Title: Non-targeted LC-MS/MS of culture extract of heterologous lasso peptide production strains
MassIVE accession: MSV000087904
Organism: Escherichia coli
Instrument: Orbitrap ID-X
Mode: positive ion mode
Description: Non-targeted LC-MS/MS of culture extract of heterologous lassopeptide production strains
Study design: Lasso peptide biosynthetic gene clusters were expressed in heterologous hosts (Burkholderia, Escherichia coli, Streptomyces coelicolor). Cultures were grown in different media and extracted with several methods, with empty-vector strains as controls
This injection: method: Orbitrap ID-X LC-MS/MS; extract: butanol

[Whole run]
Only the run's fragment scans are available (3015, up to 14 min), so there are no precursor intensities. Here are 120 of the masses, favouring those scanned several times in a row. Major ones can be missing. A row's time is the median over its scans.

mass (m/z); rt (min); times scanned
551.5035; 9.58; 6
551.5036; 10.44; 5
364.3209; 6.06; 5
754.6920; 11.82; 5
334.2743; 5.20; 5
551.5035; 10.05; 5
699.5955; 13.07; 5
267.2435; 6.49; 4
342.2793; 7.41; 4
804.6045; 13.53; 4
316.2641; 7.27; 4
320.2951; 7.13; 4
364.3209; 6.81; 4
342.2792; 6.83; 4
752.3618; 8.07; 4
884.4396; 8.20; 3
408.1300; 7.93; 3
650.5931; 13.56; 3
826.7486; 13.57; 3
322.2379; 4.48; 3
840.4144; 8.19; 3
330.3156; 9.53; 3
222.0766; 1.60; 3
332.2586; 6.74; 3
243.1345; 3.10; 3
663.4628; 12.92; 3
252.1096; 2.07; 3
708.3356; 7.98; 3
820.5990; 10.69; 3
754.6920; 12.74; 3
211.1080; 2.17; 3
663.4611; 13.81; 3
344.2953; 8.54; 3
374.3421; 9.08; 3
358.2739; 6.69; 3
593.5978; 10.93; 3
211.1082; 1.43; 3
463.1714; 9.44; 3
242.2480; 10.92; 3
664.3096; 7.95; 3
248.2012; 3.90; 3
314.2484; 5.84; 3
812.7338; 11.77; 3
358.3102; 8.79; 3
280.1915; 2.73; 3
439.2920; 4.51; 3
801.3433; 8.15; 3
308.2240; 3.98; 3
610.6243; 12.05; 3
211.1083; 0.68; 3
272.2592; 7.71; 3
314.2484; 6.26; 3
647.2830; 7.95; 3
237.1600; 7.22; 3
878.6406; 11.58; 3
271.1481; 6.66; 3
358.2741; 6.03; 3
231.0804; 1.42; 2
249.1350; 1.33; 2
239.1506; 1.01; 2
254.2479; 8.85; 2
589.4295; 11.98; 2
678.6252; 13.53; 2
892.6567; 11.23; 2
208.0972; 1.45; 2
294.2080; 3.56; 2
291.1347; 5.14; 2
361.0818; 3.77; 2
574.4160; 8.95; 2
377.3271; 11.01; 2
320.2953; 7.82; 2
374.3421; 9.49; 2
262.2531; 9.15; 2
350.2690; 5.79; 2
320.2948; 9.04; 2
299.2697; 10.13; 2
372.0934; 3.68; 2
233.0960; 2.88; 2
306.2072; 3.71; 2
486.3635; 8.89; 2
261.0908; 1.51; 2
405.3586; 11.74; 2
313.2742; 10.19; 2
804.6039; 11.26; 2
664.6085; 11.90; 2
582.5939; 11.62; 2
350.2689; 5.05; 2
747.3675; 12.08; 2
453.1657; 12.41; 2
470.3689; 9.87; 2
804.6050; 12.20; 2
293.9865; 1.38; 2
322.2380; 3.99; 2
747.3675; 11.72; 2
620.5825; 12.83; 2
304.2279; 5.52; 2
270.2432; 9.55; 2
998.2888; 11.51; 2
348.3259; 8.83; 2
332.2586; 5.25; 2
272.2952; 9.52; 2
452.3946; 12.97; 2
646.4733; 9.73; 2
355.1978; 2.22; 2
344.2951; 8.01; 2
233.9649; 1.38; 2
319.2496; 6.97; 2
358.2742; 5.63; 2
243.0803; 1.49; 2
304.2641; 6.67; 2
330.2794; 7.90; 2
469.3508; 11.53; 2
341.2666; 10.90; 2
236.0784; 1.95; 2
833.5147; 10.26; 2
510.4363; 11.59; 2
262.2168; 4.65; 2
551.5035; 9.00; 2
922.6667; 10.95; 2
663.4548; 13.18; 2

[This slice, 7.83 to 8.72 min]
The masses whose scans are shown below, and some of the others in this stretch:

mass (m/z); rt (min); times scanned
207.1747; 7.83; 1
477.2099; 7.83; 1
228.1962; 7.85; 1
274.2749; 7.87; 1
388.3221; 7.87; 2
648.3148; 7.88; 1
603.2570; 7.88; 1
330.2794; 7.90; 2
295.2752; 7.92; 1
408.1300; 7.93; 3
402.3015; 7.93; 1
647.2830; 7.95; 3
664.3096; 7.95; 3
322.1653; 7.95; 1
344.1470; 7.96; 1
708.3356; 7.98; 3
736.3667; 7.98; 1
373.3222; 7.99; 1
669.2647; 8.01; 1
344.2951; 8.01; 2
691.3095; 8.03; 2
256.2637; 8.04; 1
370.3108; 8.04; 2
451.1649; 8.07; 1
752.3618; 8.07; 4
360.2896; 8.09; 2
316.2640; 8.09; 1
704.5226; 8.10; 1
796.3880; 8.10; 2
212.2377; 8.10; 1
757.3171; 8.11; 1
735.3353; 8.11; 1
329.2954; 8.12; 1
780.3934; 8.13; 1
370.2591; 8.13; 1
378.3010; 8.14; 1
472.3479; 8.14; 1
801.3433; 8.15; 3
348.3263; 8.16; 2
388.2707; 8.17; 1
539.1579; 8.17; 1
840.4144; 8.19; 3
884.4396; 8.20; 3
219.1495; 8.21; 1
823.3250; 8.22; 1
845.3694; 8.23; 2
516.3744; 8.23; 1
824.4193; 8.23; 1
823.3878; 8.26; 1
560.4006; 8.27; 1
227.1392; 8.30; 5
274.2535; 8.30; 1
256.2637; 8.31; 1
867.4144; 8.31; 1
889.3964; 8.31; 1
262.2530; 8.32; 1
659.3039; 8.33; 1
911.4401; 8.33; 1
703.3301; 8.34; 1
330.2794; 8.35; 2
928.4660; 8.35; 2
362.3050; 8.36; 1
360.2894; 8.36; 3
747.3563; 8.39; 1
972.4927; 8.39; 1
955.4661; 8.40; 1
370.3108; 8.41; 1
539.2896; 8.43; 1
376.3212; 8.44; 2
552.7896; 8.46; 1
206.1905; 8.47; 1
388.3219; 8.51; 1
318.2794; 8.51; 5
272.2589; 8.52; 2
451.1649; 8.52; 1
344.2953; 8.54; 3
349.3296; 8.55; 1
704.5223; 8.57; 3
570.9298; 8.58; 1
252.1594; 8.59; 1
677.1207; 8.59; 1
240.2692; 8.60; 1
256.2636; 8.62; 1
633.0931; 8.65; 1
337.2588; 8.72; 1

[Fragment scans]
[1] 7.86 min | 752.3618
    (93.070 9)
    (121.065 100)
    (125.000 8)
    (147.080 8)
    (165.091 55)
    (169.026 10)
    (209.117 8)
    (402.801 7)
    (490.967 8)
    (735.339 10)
Low-mass fragments fit 165.091 C10H13O2+, 121.065 C8H9O+, 93.070 C7H9+. Ranked ion formulas (unconfirmed): C39H55NNaO12+ 0.26; C34H59NO15P+ 0.15.

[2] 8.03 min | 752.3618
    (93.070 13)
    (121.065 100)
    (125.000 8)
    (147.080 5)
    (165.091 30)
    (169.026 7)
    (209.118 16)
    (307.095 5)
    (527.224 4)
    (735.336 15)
Low-mass fragments fit 165.091 C10H13O2+, 121.065 C8H9O+, 93.070 C7H9+.

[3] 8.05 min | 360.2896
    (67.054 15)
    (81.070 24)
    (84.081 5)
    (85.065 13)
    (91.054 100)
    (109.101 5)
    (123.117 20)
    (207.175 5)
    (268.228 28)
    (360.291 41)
Ion formula probably C23H38NO2+. Confidence 0.64.
Peak assignments: m/z 360.291 precursor; m/z 123.117 C9H15+; m/z 109.101 C8H13+; m/z 91.054 C7H7+; m/z 85.065 C5H9O+; m/z 84.081 C5H10N+; m/z 81.070 C6H9+; m/z 67.054 C5H7+

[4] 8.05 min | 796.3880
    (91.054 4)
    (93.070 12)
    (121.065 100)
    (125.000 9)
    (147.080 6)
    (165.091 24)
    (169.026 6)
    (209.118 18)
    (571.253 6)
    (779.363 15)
Low-mass fragments fit 165.091 C10H13O2+, 121.065 C8H9O+, 93.070 C7H9+.

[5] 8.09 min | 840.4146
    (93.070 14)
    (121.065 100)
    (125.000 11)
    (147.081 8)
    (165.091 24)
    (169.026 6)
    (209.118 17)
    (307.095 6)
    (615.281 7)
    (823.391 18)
Low-mass fragments fit 165.091 C10H13O2+, 121.065 C8H9O+, 93.070 C7H9+.

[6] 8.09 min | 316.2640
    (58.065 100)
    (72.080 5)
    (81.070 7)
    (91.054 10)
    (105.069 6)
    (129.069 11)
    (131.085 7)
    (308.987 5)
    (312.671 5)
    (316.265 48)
The ion is C21H34NO+. Confidence 0.99.
Peak assignments: m/z 316.265 precursor; m/z 131.085 C10H11+; m/z 129.069 C10H9+; m/z 105.069 C8H9+; m/z 91.054 C7H7+; m/z 81.070 C6H9+; m/z 72.080 C4H10N+; m/z 58.065 C3H8N+

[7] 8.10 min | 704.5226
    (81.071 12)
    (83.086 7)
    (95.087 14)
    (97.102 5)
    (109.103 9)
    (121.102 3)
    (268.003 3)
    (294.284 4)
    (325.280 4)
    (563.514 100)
The ion is C38H75NO8P+. Confidence 0.91. Class: Glycerophospholipids.
Peak assignments: m/z 563.514 C33H72O4P+; m/z 83.086 C6H11+

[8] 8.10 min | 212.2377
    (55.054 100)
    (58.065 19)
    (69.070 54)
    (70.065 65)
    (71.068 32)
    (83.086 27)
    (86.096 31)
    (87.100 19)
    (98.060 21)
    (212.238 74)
Ion C14H30N+, likely [M+H]+ of C14H29N; structure open. Confidence 0.88.
Peak assignments: m/z 212.238 precursor; m/z 86.096 C5H12N+; m/z 83.086 C6H11+; m/z 70.065 C4H8N+; m/z 69.070 C5H9+; m/z 58.065 C3H8N+; m/z 55.054 C4H7+
Ranked candidates for C14H29N [M+H]+: tetradec-7-en-1-amine, CCCCCCC=CCCCCCCN: 0.18; none of these: 0.82

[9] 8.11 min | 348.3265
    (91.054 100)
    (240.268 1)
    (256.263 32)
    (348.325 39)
Ion C23H42NO+, likely [M]+ of C23H42NO; structure open. Confidence 0.90. Class: Benzene and substituted derivatives.
Peak assignments: m/z 348.325 precursor; m/z 256.263 C16H34NO+ loss of C7H8; m/z 91.054 C7H7+
Ranked candidates for C23H42NO [M]+: CCCCCCCCCCCCC(O)C[N+](C)(C)Cc1ccccc1 (in silico): 0.16; none of these: 0.84

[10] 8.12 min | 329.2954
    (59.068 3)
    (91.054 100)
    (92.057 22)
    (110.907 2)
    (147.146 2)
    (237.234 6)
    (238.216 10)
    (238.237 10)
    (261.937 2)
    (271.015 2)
The ion is C22H37N2+. Confidence 0.98.
Peak assignments: m/z 91.054 C7H7+
Ranked candidates: CCCCCCCCCCCC1=NCC[N+]1(C)Cc1ccccc1 as [M]+ (in silico): 0.05; C[N+](C)(CCCCCCCCCCCCC#N)Cc1ccccc1 as [M]+ (in silico): 0.05; 1-benzyl-3-methyl-2-undecyl-4,5-dihydroimidazol-3-ium, CCCCCCCCCCCC1=[N+](C)CCN1Cc1ccccc1 as [M]+: 0.05; 1-benzyl-2-dodecyl-4,5-dihydroimidazole, CCCCCCCCCCCCC1=NCCN1Cc1ccccc1 as [M]+: 0.04; none of these: 0.81

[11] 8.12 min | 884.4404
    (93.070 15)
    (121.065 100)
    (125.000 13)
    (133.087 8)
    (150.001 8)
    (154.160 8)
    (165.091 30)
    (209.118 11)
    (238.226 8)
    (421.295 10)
Low-mass fragments fit 165.091 C10H13O2+, 121.065 C8H9O+, 93.070 C7H9+.

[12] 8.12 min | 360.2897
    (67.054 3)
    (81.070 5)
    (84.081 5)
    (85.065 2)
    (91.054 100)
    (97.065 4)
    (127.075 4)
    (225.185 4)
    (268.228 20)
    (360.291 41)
The ion is C23H38NO2+. Confidence 1.00. Class: Benzene and substituted derivatives.
Peak assignments: m/z 360.291 precursor; m/z 268.228 C16H30NO2+ loss of C7H8; m/z 127.075 C7H11O2+; m/z 91.054 C7H7+; m/z 84.081 C5H10N+; m/z 81.070 C6H9+

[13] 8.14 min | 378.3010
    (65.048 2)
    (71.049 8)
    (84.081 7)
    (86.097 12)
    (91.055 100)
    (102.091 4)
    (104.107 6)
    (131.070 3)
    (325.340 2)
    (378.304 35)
Ion formula probably C23H40NO3+. Confidence 0.77.
Peak assignments: m/z 378.304 precursor; m/z 104.107 C5H14NO+; m/z 102.091 C5H12NO+; m/z 91.055 C7H7+; m/z 86.097 C5H12N+; m/z 84.081 C5H10N+; m/z 71.049 C4H7O+

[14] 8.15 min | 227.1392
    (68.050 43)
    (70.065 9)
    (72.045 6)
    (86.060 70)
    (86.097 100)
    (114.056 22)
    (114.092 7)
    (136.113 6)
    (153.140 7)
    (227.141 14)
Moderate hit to cyclo(L-Leu-L-4-Hyp), CC(C)CC1NC(=O)C2CC(O)CN2C1=O; C11H18N2O3 as [M+H]+. The formula is firmer than the structure.
Peak assignments: m/z 227.141 precursor; m/z 114.092 C6H12NO+; m/z 114.056 C5H8NO2+; m/z 86.097 C5H12N+; m/z 86.060 C4H8NO+; m/z 72.045 C3H6NO+; m/z 70.065 C4H8N+; m/z 68.050 C4H6N+

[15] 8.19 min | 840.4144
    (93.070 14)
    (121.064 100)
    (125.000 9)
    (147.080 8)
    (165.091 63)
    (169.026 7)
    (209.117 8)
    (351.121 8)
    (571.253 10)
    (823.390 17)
Low-mass fragments fit 165.091 C10H13O2+, 121.064 C8H9O+, 93.070 C7H9+.

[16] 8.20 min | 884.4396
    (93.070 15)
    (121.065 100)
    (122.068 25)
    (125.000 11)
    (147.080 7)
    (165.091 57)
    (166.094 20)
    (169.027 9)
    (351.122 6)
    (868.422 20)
Low-mass fragments fit 165.091 C10H13O2+, 121.065 C8H9O+, 93.070 C7H9+.

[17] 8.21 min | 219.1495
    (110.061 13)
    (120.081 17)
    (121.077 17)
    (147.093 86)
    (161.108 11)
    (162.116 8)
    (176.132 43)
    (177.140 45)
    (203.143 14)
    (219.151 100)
Unknown.

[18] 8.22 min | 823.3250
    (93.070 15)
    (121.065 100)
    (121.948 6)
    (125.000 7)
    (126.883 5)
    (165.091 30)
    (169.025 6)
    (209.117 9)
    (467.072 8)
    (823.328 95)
Low-mass fragments fit 121.065 C8H9O+, 93.070 C7H9+.

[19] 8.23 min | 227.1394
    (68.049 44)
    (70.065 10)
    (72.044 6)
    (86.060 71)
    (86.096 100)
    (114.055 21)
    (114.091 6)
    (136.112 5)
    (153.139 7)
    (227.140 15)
[M+H]+ of C11H18N2O3. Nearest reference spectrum cyclo(L-Leu-L-4-Hyp), CC(C)CC1NC(=O)C2CC(O)CN2C1=O; the fit is partial, so an isomer is as likely. Belongs to Organic acids and derivatives > Carboxylic acids and derivatives.
Peak assignments: m/z 227.140 precursor; m/z 153.139 C9H17N2+ loss of C2H2O3; m/z 136.112 C9H14N+ loss of C2H5NO3; m/z 114.091 C6H12NO+; m/z 114.055 C5H8NO2+; m/z 86.096 C5H12N+; m/z 86.060 C4H8NO+; m/z 72.044 C3H6NO+; m/z 70.065 C4H8N+; m/z 68.049 C4H6N+

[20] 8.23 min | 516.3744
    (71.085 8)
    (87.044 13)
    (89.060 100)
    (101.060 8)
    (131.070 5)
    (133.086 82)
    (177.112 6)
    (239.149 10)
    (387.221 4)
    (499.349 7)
Ion C24H54NO10+, likely [M+NH4]+ of C24H50O10; structure open. Confidence 0.91. Class: Organooxygen compounds.
Peak assignments: m/z 499.349 C24H51O10+ loss of NH3; m/z 387.221 C16H35O10+; m/z 239.149 C10H23O6+; m/z 177.112 C8H17O4+; m/z 133.086 C6H13O3+; m/z 131.070 C6H11O3+; m/z 101.060 C5H9O2+; m/z 89.060 C4H9O2+; m/z 87.044 C4H7O2+; m/z 71.085 C5H11+
Ranked candidates for C24H50O10 [M+NH4]+: CCCCOCCOCCOCCOCCOCCOCCOCCOCCOCCOCC: 0.18; CCCCCCOCCOCCOCCOCCOCCOCCOCCOCCOCCO: 0.07; none of these: 0.75

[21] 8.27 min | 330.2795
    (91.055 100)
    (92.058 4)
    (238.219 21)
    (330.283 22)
The ion is C22H36NO+. Confidence 0.99.
Peak assignments: m/z 91.055 C7H7+

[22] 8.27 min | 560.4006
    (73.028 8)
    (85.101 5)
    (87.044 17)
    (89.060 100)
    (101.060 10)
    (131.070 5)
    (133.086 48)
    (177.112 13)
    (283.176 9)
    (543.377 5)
Ion C26H58NO11+, likely [M+NH4]+ of C26H54O11; structure open. Confidence 0.94.
Peak assignments: m/z 177.112 C8H17O4+; m/z 133.086 C6H13O3+; m/z 131.070 C6H11O3+; m/z 101.060 C5H9O2+; m/z 89.060 C4H9O2+; m/z 87.044 C4H7O2+; m/z 85.101 C6H13+; m/z 73.028 C3H5O2+
Ranked candidates for C26H54O11 [M+NH4]+: CCCCCCOCCOCCOCCOCCOCCOCCOCCOCCOCCOCCO: 0.52; CCC(C)CCOCCOCCOCCOCCOCCOCCOCCOCCOCCOCCO (in silico): 0.03; none of these: 0.45

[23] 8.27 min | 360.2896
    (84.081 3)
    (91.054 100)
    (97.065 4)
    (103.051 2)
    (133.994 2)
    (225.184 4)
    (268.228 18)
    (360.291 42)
The ion is C23H38NO2+. Confidence 1.00. Class: Benzene and substituted derivatives.
Peak assignments: m/z 360.291 precursor; m/z 97.065 C6H9O+; m/z 91.054 C7H7+

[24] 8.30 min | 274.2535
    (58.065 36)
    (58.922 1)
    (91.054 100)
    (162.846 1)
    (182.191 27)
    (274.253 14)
Ion C19H32N+, likely [M]+ of C19H32N; structure open. Confidence 0.87. Class: Benzene and substituted derivatives.
Peak assignments: m/z 274.253 precursor; m/z 182.191 C12H24N+ loss of C7H8; m/z 91.054 C7H7+; m/z 58.065 C3H8N+
Ranked candidates for C19H32N [M]+: benzyl-dec-9-enyl-dimethylazanium, C=CCCCCCCCC[N+](C)(C)Cc1ccccc1: 0.48; none of these: 0.52

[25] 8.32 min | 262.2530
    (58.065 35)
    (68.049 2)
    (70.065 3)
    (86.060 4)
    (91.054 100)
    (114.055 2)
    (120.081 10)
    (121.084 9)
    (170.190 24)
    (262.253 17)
Ion C18H32N+, likely [M+H]+ of C18H31N; structure open. Confidence 0.88. Class: Benzene and substituted derivatives.
Peak assignments: m/z 262.253 precursor; m/z 170.190 C11H24N+ loss of C7H8; m/z 120.081 C8H10N+; m/z 91.054 C7H7+; m/z 58.065 C3H8N+

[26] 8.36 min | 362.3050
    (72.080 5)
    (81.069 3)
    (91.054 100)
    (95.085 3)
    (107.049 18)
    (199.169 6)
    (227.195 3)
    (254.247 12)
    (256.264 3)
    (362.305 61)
Ion C23H40NO2+, likely [M]+ of C23H40NO2; structure open. Confidence 0.75.
Peak assignments: m/z 362.305 precursor; m/z 254.247 C16H32NO+; m/z 199.169 C12H23O2+; m/z 107.049 C7H7O+; m/z 91.054 C7H7+; m/z 72.080 C4H10N+

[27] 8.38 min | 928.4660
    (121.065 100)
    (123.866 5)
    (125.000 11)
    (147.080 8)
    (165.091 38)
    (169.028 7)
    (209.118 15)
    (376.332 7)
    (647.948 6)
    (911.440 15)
Low-mass fragments fit 165.091 C10H13O2+, 121.065 C8H9O+.

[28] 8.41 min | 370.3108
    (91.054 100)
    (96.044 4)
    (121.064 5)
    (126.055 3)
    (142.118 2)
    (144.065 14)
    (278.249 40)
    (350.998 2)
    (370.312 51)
Ion formula probably C25H40NO+. Confidence 0.69.
Peak assignments: m/z 370.312 precursor; m/z 121.064 C8H9O+; m/z 96.044 C5H6NO+; m/z 91.054 C7H7+
Ranked candidates for C25H40NO [M]+: C[N+](C)(CCCCCCCCCCCCc1ccco1)Cc1ccccc1 (in silico): 0.10; none of these: 0.90

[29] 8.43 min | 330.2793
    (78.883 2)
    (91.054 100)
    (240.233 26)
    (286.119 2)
The ion is C22H36NO+. Confidence 0.94.
Peak assignments: m/z 240.233 C15H30NO+ loss of C7H6; m/z 91.054 C7H7+

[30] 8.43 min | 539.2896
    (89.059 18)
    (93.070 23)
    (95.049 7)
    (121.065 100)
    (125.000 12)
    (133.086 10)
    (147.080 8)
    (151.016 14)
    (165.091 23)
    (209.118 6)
Low-mass fragments fit 165.091 C10H13O2+, 133.086 C6H13O3+, 121.065 C8H9O+, 95.049 C6H7O+, 93.070 C7H9+, 89.059 C4H9O2+. Commonly read as 89.059 (polyethylene glycol unit), though other structures fit.

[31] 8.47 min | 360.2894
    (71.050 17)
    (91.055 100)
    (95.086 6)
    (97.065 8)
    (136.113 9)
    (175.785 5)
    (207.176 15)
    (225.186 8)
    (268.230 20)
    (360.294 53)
Low-mass fragments fit 95.086 C7H11+, 91.055 C7H7+, 71.050 C4H7O+. Commonly read as 91.055 (benzyl or tropylium), though other structures fit. Ranked ion formulas (unconfirmed): C23H38NO2+ 0.49.

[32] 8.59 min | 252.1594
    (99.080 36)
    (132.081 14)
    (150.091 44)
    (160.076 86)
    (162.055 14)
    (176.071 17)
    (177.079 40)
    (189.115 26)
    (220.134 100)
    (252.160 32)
Ion C14H22NO3+, likely [M+H]+ of C14H21NO3; structure open. Confidence 0.77.
Peak assignments: m/z 252.160 precursor; m/z 220.134 C13H18NO2+ loss of CH4O; m/z 189.115 C12H15NO+•; m/z 177.079 C10H11NO2+•; m/z 150.091 C9H12NO+; m/z 132.081 C9H10N+; m/z 99.080 C6H11O+

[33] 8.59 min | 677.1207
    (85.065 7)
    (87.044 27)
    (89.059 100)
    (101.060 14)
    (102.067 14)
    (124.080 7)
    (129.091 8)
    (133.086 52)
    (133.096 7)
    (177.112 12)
Low-mass fragments fit 133.086 C6H13O3+, 129.091 C7H13O2+, 101.060 C5H9O2+, 89.059 C4H9O2+, 87.044 C4H7O2+, 85.065 C5H9O+. Commonly read as 133.086 (polyethylene glycol unit), 89.059 (polyethylene glycol unit), though other structures fit.

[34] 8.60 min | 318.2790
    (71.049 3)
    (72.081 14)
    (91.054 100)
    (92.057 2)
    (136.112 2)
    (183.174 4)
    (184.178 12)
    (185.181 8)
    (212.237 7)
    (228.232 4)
Ion formula probably C21H36NO+. Confidence 0.51.
Peak assignments: m/z 212.237 C14H30N+; m/z 183.174 C12H23O+; m/z 91.054 C7H7+; m/z 72.081 C4H10N+

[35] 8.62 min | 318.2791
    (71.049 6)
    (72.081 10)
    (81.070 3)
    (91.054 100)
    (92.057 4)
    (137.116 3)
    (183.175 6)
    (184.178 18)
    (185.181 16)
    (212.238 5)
Ion formula probably C21H36NO+. Confidence 0.51.
Peak assignments: m/z 212.238 C14H30N+; m/z 183.175 C12H23O+; m/z 91.054 C7H7+; m/z 72.081 C4H10N+; m/z 71.049 C4H7O+

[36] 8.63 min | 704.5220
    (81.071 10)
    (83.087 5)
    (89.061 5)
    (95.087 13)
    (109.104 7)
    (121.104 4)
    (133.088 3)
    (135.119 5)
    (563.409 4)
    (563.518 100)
Ion C38H75NO8P+, likely [M+H]+ of C38H74NO8P; structure open. Confidence 0.85. Class: Glycerophospholipids.
Ranked candidates for C38H74NO8P [M+H]+: CCCCCCCCCCCCCCCC(=O)OCC(COP(=O)(O)OCCN)OC(=O)CCCCCCCC1CC1CCCCCC: 0.11; CCCCCCCCCCCCCCCC(=O)OC(COC(=O)CCCCCCCC1CC1CCCCCC)COP(=O)(O)OCCN: 0.05; none of these: 0.84

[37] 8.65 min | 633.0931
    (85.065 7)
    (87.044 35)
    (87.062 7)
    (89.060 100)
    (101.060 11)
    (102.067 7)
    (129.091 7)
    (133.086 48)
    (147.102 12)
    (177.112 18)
Low-mass fragments fit 147.102 C7H15O3+, 133.086 C6H13O3+, 129.091 C7H13O2+, 101.060 C5H9O2+, 89.060 C4H9O2+, 87.044 C4H7O2+, 85.065 C5H9O+. Commonly read as 133.086 (polyethylene glycol unit), 89.060 (polyethylene glycol unit), though other structures fit. Ranked ion formulas (unconfirmed): C17H30O23P+ 0.11.

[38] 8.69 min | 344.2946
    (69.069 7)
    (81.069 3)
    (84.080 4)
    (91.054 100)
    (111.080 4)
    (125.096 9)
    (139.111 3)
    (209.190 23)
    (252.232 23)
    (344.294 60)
The ion is C23H38NO+. Confidence 1.00.
Peak assignments: m/z 344.294 precursor; m/z 252.232 C16H30NO+ loss of C7H8; m/z 209.190 C14H25O+; m/z 125.096 C8H13O+; m/z 91.054 C7H7+; m/z 84.080 C5H10N+; m/z 69.069 C5H9+

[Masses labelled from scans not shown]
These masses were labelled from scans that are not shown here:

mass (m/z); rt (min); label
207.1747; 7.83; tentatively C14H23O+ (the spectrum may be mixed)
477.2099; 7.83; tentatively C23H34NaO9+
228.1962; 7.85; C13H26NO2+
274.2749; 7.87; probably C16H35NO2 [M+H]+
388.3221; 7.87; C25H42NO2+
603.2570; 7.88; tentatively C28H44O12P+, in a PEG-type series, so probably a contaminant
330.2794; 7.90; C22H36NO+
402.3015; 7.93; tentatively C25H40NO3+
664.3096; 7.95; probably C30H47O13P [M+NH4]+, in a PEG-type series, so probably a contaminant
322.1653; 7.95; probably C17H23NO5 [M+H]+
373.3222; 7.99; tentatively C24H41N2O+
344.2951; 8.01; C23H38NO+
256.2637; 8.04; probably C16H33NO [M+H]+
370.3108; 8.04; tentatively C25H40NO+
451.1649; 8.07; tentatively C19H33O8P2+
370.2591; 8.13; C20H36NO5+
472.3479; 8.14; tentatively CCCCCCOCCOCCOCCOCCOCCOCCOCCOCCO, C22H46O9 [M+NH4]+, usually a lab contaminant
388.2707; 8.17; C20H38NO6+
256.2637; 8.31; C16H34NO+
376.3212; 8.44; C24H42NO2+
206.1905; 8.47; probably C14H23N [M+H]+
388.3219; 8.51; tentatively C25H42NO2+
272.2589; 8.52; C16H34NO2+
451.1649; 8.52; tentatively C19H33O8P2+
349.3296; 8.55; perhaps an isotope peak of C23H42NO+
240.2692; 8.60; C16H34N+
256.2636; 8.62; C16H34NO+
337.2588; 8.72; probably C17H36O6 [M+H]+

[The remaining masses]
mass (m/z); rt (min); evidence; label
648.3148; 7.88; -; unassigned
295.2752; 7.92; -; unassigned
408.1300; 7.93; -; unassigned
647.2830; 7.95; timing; probably [M+H]+ of the molecule that gives 664.3096 (C30H47O13P), in a PEG-type series, so probably a contaminant
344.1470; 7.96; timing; probably [M+Na]+ of the molecule that gives 322.1653 (C17H23NO5)
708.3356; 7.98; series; likely a PEG-type polymer or detergent, one of a series 44.026 Da apart in neutral mass
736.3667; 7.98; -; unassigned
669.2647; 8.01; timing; probably [M+Na]+ of the molecule that gives 664.3096 (C30H47O13P), in a PEG-type series, so probably a contaminant
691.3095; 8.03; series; likely a PEG-type polymer or detergent, one of a series 44.026 Da apart in neutral mass
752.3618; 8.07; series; likely a PEG-type polymer or detergent, one of a series 44.026 Da apart in neutral mass
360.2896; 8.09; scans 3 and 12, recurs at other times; tentatively C23H38NO2+ (perhaps background, or a peak's tail)
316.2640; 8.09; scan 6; C21H34NO+
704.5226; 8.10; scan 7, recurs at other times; C38H75NO8P+ (perhaps background, or a peak's tail)
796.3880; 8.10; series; likely a PEG-type polymer or detergent, one of a series 44.026 Da apart in neutral mass
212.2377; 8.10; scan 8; probably C14H29N [M+H]+
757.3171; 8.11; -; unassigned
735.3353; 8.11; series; likely a PEG-type polymer or detergent, one of a series 44.026 Da apart in neutral mass
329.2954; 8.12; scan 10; C22H37N2+
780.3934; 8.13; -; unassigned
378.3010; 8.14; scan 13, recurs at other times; tentatively C23H40NO3+ (perhaps background, or a peak's tail)
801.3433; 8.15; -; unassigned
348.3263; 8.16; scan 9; probably C23H42NO [M]+
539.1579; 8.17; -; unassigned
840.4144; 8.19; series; likely a PEG-type polymer or detergent, one of a series 44.026 Da apart in neutral mass
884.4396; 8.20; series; likely a PEG-type polymer or detergent, one of a series 44.026 Da apart in neutral mass
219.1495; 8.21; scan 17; unassigned
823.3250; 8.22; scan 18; unassigned
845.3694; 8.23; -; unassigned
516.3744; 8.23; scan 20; probably C24H50O10 [M+NH4]+
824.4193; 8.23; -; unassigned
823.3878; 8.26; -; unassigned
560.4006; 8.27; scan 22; probably C26H54O11 [M+NH4]+
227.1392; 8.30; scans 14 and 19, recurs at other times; tentatively cyclo(L-Leu-L-4-Hyp) or an isomer, C11H18N2O3 [M+H]+ (perhaps background, or a peak's tail)
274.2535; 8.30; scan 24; probably C19H32N [M]+
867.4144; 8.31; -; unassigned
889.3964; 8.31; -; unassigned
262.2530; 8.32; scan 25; probably C18H31N [M+H]+
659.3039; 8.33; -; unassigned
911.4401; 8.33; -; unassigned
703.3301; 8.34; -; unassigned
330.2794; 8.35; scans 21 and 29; C22H36NO+
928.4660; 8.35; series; likely a PEG-type polymer or detergent, one of a series 44.026 Da apart in neutral mass
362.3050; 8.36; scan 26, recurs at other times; probably C23H40NO2 [M]+ (perhaps background, or a peak's tail)
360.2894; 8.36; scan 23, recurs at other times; C23H38NO2+ (perhaps background, or a peak's tail)
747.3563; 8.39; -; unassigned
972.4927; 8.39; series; likely a PEG-type polymer or detergent, one of a series 44.026 Da apart in neutral mass
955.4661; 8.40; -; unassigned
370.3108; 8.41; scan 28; tentatively C25H40NO+
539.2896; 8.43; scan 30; unassigned
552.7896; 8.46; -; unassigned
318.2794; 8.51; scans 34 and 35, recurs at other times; tentatively C21H36NO+ (perhaps background, or a peak's tail)
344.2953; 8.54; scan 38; C23H38NO+
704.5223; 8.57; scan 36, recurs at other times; probably C38H74NO8P [M+H]+ (perhaps background, or a peak's tail)
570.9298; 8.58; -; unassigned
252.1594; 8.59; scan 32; probably C14H21NO3 [M+H]+
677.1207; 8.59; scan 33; unassigned
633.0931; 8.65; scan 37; unassigned

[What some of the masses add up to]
- At 7.95 min, 3 masses probably come from one molecule, C30H47O13P, in a PEG-type series, so probably a contaminant: 664.3096 [M+NH4]+, 647.2830 [M+H]+ and 669.2647 [M+Na]+.
- At 7.95 min, 2 masses probably come from one molecule, C17H23NO5: 322.1653 [M+H]+ and 344.1470 [M+Na]+.